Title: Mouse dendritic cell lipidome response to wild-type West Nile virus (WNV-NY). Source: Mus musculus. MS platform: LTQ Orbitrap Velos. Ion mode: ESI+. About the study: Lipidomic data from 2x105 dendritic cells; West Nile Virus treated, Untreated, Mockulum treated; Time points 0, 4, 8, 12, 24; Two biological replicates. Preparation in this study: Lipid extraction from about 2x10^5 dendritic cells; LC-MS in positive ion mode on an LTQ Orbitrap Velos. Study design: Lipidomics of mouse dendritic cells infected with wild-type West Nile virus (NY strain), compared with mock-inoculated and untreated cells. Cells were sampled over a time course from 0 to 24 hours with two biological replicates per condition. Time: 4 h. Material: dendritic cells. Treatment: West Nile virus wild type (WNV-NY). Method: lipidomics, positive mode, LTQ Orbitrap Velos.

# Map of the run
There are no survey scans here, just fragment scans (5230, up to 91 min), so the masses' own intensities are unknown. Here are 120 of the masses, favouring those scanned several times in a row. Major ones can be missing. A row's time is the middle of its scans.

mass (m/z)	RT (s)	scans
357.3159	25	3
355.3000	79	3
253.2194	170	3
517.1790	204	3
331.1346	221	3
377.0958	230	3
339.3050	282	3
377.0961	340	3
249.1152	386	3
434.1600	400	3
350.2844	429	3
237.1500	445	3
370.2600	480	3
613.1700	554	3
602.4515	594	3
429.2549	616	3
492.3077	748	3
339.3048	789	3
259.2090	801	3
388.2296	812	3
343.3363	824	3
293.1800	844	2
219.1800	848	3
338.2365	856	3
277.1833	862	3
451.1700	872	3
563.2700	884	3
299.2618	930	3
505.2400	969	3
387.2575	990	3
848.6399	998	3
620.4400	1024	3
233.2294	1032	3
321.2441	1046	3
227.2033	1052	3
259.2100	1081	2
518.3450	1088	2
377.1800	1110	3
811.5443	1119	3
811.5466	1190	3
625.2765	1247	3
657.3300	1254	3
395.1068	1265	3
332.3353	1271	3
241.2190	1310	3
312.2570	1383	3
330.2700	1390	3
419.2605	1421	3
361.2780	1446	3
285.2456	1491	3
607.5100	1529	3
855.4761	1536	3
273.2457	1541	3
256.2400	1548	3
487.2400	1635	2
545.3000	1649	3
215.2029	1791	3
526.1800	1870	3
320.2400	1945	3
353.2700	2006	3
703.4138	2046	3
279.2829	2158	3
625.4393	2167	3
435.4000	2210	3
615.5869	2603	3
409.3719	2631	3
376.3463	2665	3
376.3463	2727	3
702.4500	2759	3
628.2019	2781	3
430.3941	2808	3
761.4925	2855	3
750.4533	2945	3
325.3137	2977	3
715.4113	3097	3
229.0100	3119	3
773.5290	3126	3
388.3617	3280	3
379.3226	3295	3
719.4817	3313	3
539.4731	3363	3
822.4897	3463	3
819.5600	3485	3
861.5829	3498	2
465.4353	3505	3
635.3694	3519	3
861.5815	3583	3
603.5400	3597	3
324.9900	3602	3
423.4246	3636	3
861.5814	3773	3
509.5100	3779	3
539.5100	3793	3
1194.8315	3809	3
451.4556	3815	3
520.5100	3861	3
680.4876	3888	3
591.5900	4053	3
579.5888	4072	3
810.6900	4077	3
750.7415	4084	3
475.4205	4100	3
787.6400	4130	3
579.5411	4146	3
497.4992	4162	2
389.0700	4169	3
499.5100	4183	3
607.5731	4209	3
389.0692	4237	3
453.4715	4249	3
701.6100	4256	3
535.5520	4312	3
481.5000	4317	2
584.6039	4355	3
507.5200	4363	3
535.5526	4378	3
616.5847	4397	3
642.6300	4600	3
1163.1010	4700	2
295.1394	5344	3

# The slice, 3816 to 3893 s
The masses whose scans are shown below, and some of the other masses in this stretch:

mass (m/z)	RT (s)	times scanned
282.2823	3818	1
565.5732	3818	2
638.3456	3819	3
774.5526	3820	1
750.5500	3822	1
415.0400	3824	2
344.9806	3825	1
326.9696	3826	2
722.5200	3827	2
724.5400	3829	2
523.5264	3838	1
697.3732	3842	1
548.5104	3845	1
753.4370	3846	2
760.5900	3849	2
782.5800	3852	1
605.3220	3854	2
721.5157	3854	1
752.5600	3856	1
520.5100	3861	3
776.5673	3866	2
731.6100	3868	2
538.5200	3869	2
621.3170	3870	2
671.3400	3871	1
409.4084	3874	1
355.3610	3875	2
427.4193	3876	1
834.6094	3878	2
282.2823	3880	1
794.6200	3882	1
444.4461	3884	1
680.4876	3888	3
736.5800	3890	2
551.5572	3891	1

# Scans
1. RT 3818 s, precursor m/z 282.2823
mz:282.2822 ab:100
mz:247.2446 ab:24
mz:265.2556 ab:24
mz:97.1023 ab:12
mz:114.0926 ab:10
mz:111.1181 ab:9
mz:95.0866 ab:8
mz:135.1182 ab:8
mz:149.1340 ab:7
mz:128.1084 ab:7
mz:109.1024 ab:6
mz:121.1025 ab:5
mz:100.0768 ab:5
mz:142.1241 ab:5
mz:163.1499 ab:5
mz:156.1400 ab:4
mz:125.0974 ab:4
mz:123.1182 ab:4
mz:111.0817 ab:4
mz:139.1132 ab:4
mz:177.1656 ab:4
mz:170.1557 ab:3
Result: Composition C18H36NO+; not identified further. Possibly formed in the source.
Peak formulas, by exact mass: 95.0866: C7H11+ (C11H25NO lost); 97.1023: C7H13+ (C11H23NO lost); 100.0768: C5H10NO+ (C13H26 lost); 109.1024: C8H13+ (C10H23NO lost); 111.0817: C7H11O+ (C11H25N lost); 111.1181: C8H15+ (C10H21NO lost); 114.0926: C6H12NO+ (C12H24 lost); 121.1025: C9H13+; 123.1182: C9H15+ (C9H21NO lost); 125.0974: C8H13O+ (C10H23N lost); 128.1084: C7H14NO+ (C11H22 lost); 135.1182: C10H15+; 139.1132: C9H15O+ (C9H21N lost); 142.1241: C8H16NO+ (C10H20 lost); 149.1340: C11H17+; 156.1400: C9H18NO+ (C9H18 lost); 170.1557: C10H20NO+ (C8H16 lost); 247.2446: C18H31+ (H2O + NH3 lost); 265.2556: C18H33O+ (NH3 lost); 282.2822: precursor

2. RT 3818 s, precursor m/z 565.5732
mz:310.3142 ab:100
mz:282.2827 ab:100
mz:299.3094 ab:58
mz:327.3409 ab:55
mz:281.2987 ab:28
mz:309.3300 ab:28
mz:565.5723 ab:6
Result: [M+H]+ of C36H72N2O2; probably N-[2-(hexadecanoylamino)ethyl]octadecanamide, CCCCCCCCCCCCCCCCCC(=O)NCCNC(=O)CCCCCCCCCCCCCCC or a near isomer.
Peak formulas, by exact mass: 281.2987: C18H37N2+; 282.2827: C18H36NO+; 299.3094: C18H39N2O+; 309.3300: C20H41N2+; 310.3142: C20H40NO+; 327.3409: C20H43N2O+; 565.5723: precursor

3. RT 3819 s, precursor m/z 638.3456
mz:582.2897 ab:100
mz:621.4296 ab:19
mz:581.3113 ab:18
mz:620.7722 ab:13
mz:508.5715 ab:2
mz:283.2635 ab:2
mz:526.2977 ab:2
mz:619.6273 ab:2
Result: Precursor loses C4H8 to 582.2897. Candidate ion formulas, none certain: C29H52NO14+, score 0.09.

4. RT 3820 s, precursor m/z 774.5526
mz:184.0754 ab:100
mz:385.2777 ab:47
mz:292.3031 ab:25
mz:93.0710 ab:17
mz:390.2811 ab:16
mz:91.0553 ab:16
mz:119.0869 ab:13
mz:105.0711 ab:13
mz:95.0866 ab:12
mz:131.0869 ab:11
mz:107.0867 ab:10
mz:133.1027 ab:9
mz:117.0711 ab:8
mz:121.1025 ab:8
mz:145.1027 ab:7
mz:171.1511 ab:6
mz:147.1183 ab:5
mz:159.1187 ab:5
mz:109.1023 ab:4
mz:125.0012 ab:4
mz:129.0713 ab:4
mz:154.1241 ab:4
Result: Composition C45H77NO7P+; not identified further.
Peak formulas, by exact mass: 91.0553: C7H7+; 93.0710: C7H9+; 95.0866: C7H11+; 105.0711: C8H9+; 107.0867: C8H11+; 109.1023: C8H13+; 117.0711: C9H9+; 119.0869: C9H11+; 121.1025: C9H13+; 125.0012: C2H6O4P+; 131.0869: C10H11+; 133.1027: C10H13+; 145.1027: C11H13+; 147.1183: C11H15+; 159.1187: C12H15+; 184.0754: C5H15NO4P+; 292.3031: C20H38N+

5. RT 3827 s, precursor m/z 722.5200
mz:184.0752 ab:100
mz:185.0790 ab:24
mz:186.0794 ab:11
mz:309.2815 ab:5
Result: Composition C41H73NO7P+; not identified further.
Peak formulas, by exact mass: 184.0752: C5H15NO4P+; 309.2815: C20H37O2+

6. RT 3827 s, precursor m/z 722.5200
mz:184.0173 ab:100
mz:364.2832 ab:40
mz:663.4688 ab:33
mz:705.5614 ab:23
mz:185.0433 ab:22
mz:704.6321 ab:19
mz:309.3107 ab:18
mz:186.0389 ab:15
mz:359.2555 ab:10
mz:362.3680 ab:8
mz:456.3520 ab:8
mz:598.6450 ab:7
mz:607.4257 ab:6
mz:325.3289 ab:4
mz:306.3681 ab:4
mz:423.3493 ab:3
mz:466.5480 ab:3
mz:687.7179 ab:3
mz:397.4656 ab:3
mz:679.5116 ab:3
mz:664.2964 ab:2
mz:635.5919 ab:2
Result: Composition C41H73NO7P+; not identified further. A better scan would help confirm this.
Peak formulas, by exact mass: 184.0173: C7H7NO3P+; 607.4257: C35H60O6P+ (C6H13NO lost)

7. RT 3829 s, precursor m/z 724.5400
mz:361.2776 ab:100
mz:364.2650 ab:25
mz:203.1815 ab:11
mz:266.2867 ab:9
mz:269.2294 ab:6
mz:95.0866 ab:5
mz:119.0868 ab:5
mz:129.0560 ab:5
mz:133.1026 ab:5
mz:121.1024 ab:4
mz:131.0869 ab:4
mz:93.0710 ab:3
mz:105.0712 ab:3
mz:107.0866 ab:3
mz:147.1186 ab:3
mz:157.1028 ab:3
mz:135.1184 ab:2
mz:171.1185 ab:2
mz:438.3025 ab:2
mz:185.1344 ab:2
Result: Composition C41H75NO7P+; not identified further.
Peak formulas, by exact mass: 95.0866: C7H11+; 119.0868: C9H11+; 121.1024: C9H13+; 129.0560: C6H9O3+; 133.1026: C10H13+; 203.1815: C15H23+; 266.2867: C18H36N+; 269.2294: C20H29+; 361.2776: C23H37O3+

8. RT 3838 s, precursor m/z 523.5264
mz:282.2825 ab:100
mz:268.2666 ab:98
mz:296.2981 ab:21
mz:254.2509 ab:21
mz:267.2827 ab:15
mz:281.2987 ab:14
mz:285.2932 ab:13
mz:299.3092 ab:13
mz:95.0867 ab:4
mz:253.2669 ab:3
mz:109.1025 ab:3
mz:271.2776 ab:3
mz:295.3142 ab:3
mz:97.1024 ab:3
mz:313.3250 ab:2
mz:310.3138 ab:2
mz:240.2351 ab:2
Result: Likely formula C33H66N2O2 ([M+H]+, ion C33H67N2O2+). Class: Fatty Acyls. A better scan would help confirm this.
Peak formulas, by exact mass: 254.2509: C16H32NO+; 267.2827: C17H35N2+; 268.2666: C17H34NO+; 281.2987: C18H37N2+; 282.2825: C18H36NO+; 285.2932: C17H37N2O+; 296.2981: C19H38NO+; 299.3092: C18H39N2O+
Ranked candidates for C33H66N2O2 [M+H]+: N-[(hexadecanoylamino)methyl]hexadecanamide, CCCCCCCCCCCCCCCC(=O)NCNC(=O)CCCCCCCCCCCCCCC, p=0.09; CCCCCCCCCCCCCCCC(=O)NCCNC(=O)CCCCCCCCCCCCCC (in silico), p=0.06; N-[3-(pentadecanoylamino)propyl]pentadecanamide, CCCCCCCCCCCCCCC(=O)NCCCNC(=O)CCCCCCCCCCCCCC, p=0.03; other, p=0.82

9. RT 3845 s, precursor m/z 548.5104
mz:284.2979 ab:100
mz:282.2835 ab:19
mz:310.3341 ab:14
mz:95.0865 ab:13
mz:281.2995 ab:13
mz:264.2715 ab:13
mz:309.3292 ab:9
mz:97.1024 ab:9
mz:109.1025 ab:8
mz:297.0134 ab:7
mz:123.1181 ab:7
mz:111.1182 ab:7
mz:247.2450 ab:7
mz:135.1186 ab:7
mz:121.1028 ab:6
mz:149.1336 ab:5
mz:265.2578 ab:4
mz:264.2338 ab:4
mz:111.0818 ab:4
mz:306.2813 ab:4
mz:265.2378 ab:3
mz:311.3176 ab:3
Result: Fragments with one fitting formula: 111.1182 C8H15+, 97.1024 C7H13+.

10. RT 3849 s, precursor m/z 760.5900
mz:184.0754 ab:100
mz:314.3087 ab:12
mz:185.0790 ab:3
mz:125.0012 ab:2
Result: PC 34:1, C42H82NO8P, [M+H]+; phosphatidylcholine by its class-specific fragments.
Peak formulas, by exact mass: 184.0754: C5H15NO4P+; 314.3087: C19H40NO2+

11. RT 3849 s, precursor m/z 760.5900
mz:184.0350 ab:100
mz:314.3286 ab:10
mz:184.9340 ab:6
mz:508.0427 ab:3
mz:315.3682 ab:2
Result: Composition C42H83NO8P+; not identified further.

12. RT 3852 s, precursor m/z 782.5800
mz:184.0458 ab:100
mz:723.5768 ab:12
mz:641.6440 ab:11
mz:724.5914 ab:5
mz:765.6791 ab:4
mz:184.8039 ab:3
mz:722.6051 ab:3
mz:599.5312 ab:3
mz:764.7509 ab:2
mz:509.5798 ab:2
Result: Composition C44H81NO8P+; not identified further. Class: Glycerophospholipids.

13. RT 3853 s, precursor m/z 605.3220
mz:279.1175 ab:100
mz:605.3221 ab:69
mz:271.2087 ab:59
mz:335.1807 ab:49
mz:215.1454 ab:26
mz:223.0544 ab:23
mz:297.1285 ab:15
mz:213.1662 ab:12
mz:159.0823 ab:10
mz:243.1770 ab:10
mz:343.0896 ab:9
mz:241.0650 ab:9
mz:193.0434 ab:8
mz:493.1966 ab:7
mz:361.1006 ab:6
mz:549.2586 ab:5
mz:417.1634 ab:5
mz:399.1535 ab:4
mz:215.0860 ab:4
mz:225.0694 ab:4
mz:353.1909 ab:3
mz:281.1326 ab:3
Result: Bis (2,4-di-tert-butylphenyl) pentaerythritol diphosphite, CC(C)(C)c1ccc(OP2OCC3(CO2)COP(Oc2ccc(C(C)(C)C)cc2C(C)(C)C)OC3)c(C(C)(C)C)c1 or a close isomer (C33H50O6P2, [M+H]+). Class: Benzene and substituted derivatives.
Peak formulas, by exact mass: 159.0823: C11H11O+; 213.1662: C16H21+; 215.1454: C15H19O+; 243.1770: C17H23O+; 271.2087: C19H27O+; 343.0896: C15H21O5P2+; 361.1006: C15H23O6P2+; 399.1535: C19H29O5P2+; 417.1634: C19H31O6P2+ (C14H20 lost); 493.1966: C25H35O6P2+ (C8H16 lost); 549.2586: C29H43O6P2+ (C4H8 lost); 605.3221: precursor
Ranked candidates for C33H50O6P2 [M+H]+: Bis (2,4-di-tert-butylphenyl) pentaerythritol diphosphite, CC(C)(C)c1ccc(OP2OCC3(CO2)COP(Oc2ccc(C(C)(C)C)cc2C(C)(C)C)OC3)c(C(C)(C)C)c1, p=0.41; other, p=0.59

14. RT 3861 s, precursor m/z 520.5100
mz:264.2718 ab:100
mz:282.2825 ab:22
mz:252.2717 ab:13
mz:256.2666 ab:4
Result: Fragments are those of a ceramide. Mass fits Cer 18:1;O2/16:0, C34H67NO3, as [M+H-H2O]+. Double-bond positions are not determined.
Peak formulas, by exact mass: 252.2717: C17H34N+; 264.2718: C18H34N+; 282.2825: C18H36NO+

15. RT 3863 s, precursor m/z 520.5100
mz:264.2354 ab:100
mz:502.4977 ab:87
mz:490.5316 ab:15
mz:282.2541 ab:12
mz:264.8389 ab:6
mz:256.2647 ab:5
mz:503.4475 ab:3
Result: Composition C34H66NO2+; not identified further. A better scan would help confirm this.
Peak formulas, by exact mass: 256.2647: C16H34NO+; 264.2354: C17H30NO+; 502.4977: C34H64NO+ (H2O lost)

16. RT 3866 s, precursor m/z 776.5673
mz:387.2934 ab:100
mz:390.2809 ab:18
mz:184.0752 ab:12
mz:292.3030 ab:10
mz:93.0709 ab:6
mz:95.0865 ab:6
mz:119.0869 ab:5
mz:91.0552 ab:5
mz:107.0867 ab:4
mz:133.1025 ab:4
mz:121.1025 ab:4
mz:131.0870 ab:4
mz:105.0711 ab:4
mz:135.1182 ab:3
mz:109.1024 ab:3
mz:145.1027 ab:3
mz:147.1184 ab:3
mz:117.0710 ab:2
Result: Composition C45H79NO7P+; not identified further.
Peak formulas, by exact mass: 91.0552: C7H7+; 93.0709: C7H9+; 95.0865: C7H11+; 107.0867: C8H11+; 119.0869: C9H11+; 121.1025: C9H13+; 133.1025: C10H13+; 184.0752: C5H15NO4P+; 292.3030: C20H38N+; 387.2934: C25H39O3+

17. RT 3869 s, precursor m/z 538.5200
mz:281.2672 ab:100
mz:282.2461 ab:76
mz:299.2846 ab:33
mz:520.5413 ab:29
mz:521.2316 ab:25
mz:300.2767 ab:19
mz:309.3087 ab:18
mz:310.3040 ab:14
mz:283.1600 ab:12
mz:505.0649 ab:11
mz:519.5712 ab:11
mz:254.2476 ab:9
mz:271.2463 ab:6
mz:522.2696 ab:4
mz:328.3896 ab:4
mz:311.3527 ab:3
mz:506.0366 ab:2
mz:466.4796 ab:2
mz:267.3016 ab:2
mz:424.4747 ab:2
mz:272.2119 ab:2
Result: Best ion formula, uncertain: C34H68NO3+. A better scan would help confirm this. Much of the strong signal is not assigned to this ion.

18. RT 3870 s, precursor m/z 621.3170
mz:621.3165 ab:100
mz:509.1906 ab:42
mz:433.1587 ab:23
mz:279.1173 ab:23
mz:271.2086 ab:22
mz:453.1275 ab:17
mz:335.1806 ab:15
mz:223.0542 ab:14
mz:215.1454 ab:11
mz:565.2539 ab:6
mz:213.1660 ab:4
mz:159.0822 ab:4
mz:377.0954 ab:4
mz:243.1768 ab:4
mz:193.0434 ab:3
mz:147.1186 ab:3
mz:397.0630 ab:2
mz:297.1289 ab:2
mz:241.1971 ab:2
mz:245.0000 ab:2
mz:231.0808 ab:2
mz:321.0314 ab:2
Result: Likely formula C33H50O7P2 ([M+H]+, ion C33H51O7P2+).
Peak formulas, by exact mass: 147.1186: C11H15+; 159.0822: C11H11O+; 213.1660: C16H21+; 215.1454: C15H19O+; 241.1971: C18H25+; 243.1768: C17H23O+; 271.2086: C19H27O+; 377.0954: C15H23O7P2+; 397.0630: C17H19O7P2+; 433.1587: C19H31O7P2+ (C14H20 lost); 453.1275: C21H27O7P2+ (C12H24 lost); 509.1906: C25H35O7P2+ (C8H16 lost); 565.2539: C29H43O7P2+ (C4H8 lost); 621.3165: precursor

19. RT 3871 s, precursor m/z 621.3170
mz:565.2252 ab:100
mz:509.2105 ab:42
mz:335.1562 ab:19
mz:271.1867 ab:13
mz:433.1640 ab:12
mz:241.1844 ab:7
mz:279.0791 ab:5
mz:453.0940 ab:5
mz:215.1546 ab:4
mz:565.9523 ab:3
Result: Composition C33H51O7P2+; not identified further. A better scan would help confirm this. Much of the strong signal is not assigned to this ion.

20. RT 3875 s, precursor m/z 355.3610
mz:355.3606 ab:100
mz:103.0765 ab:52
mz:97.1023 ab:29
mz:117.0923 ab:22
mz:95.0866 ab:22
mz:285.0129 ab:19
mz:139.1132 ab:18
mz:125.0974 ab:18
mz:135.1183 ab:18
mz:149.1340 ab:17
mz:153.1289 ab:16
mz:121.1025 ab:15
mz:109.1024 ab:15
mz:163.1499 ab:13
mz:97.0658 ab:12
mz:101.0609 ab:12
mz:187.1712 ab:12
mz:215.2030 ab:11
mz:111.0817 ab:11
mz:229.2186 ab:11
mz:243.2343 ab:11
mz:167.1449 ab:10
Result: Composition C23H47O2+; not identified further.
Peak formulas, by exact mass: 95.0866: C7H11+; 97.0658: C6H9O+; 97.1023: C7H13+; 101.0609: C5H9O2+; 103.0765: C5H11O2+; 109.1024: C8H13+; 111.0817: C7H11O+; 117.0923: C6H13O2+; 121.1025: C9H13+; 125.0974: C8H13O+; 135.1183: C10H15+; 139.1132: C9H15O+; 149.1340: C11H17+; 153.1289: C10H17O+; 163.1499: C12H19+; 167.1449: C11H19O+; 187.1712: C11H23O2+ (C12H24 lost); 215.2030: C13H27O2+ (C10H20 lost); 229.2186: C14H29O2+ (C9H18 lost); 243.2343: C15H31O2+ (C8H16 lost); 355.3606: precursor

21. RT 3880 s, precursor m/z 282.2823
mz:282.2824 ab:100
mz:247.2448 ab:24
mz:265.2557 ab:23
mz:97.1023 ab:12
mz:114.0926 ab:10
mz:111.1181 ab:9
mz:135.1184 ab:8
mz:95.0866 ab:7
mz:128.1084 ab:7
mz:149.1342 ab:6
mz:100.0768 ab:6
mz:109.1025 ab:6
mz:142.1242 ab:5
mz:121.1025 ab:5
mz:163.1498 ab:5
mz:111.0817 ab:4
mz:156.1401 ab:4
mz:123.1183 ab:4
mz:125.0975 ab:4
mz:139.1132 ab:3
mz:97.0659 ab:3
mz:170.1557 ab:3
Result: Composition C18H36NO+; not identified further. Possibly formed in the source.
Peak formulas, by exact mass: 95.0866: C7H11+ (C11H25NO lost); 97.0659: C6H9O+ (C12H27N lost); 97.1023: C7H13+ (C11H23NO lost); 100.0768: C5H10NO+ (C13H26 lost); 109.1025: C8H13+ (C10H23NO lost); 111.0817: C7H11O+ (C11H25N lost); 111.1181: C8H15+ (C10H21NO lost); 114.0926: C6H12NO+ (C12H24 lost); 121.1025: C9H13+; 123.1183: C9H15+ (C9H21NO lost); 125.0975: C8H13O+ (C10H23N lost); 128.1084: C7H14NO+ (C11H22 lost); 135.1184: C10H15+; 139.1132: C9H15O+ (C9H21N lost); 142.1242: C8H16NO+ (C10H20 lost); 149.1342: C11H17+; 156.1401: C9H18NO+ (C9H18 lost); 170.1557: C10H20NO+ (C8H16 lost); 247.2448: C18H31+ (H2O + NH3 lost); 265.2557: C18H33O+ (NH3 lost); 282.2824: precursor

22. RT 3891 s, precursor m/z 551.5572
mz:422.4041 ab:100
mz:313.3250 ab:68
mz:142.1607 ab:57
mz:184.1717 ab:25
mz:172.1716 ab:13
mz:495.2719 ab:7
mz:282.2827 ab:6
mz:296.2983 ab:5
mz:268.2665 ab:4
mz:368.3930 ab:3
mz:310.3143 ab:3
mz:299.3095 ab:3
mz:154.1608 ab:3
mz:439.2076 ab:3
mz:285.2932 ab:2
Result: Likely formula C35H70N2O2 ([M+H]+, ion C35H71N2O2+).
Peak formulas, by exact mass: 142.1607: C9H20N+; 172.1716: C10H22NO+; 184.1717: C11H22NO+; 282.2827: C18H36NO+; 296.2983: C19H38NO+; 313.3250: C19H41N2O+; 422.4041: C27H52NO2+ (C8H19N lost)

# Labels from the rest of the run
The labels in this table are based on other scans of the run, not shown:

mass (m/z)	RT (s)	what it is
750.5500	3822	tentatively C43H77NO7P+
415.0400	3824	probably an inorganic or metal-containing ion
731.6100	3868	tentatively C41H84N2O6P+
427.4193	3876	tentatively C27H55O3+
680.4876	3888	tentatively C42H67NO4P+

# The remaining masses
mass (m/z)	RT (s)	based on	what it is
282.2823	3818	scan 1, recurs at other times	C18H36NO+ (perhaps background, or a peak's tail)
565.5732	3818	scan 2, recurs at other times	likely N-[2-(hexadecanoylamino)ethyl]octadecanamide or an isomer, C36H72N2O2 [M+H]+, usually a lab contaminant (perhaps background, or a peak's tail)
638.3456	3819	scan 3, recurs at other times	unknown (perhaps background, or a peak's tail)
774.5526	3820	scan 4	C45H77NO7P+
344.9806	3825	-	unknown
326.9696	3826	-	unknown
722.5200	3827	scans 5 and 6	C41H73NO7P+
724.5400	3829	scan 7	C41H75NO7P+
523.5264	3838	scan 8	probably C33H66N2O2 [M+H]+
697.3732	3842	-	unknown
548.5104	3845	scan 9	unknown
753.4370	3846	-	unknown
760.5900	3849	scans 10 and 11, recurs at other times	PC 34:1, C42H82NO8P [M+H]+ (perhaps background, or a peak's tail)
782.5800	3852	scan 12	C44H81NO8P+
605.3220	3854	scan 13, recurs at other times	Bis (2,4-di-tert-butylphenyl) pentaerythritol diphosphite or an isomer, C33H50O6P2 [M+H]+, usually a lab contaminant (perhaps background, or a peak's tail)
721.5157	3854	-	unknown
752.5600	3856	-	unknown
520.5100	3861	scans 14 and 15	Cer 18:1;O2/16:0, C34H67NO3 [M+H-H2O]+
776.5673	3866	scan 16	C45H79NO7P+
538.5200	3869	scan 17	tentatively C34H68NO3+ (the spectrum may be mixed)
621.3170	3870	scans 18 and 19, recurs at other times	probably C33H50O7P2 [M+H]+ (perhaps background, or a peak's tail)
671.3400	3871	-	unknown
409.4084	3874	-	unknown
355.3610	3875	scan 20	C23H47O2+
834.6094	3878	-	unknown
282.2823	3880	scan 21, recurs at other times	C18H36NO+ (perhaps background, or a peak's tail)
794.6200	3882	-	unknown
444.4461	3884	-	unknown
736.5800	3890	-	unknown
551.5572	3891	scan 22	probably C35H70N2O2 [M+H]+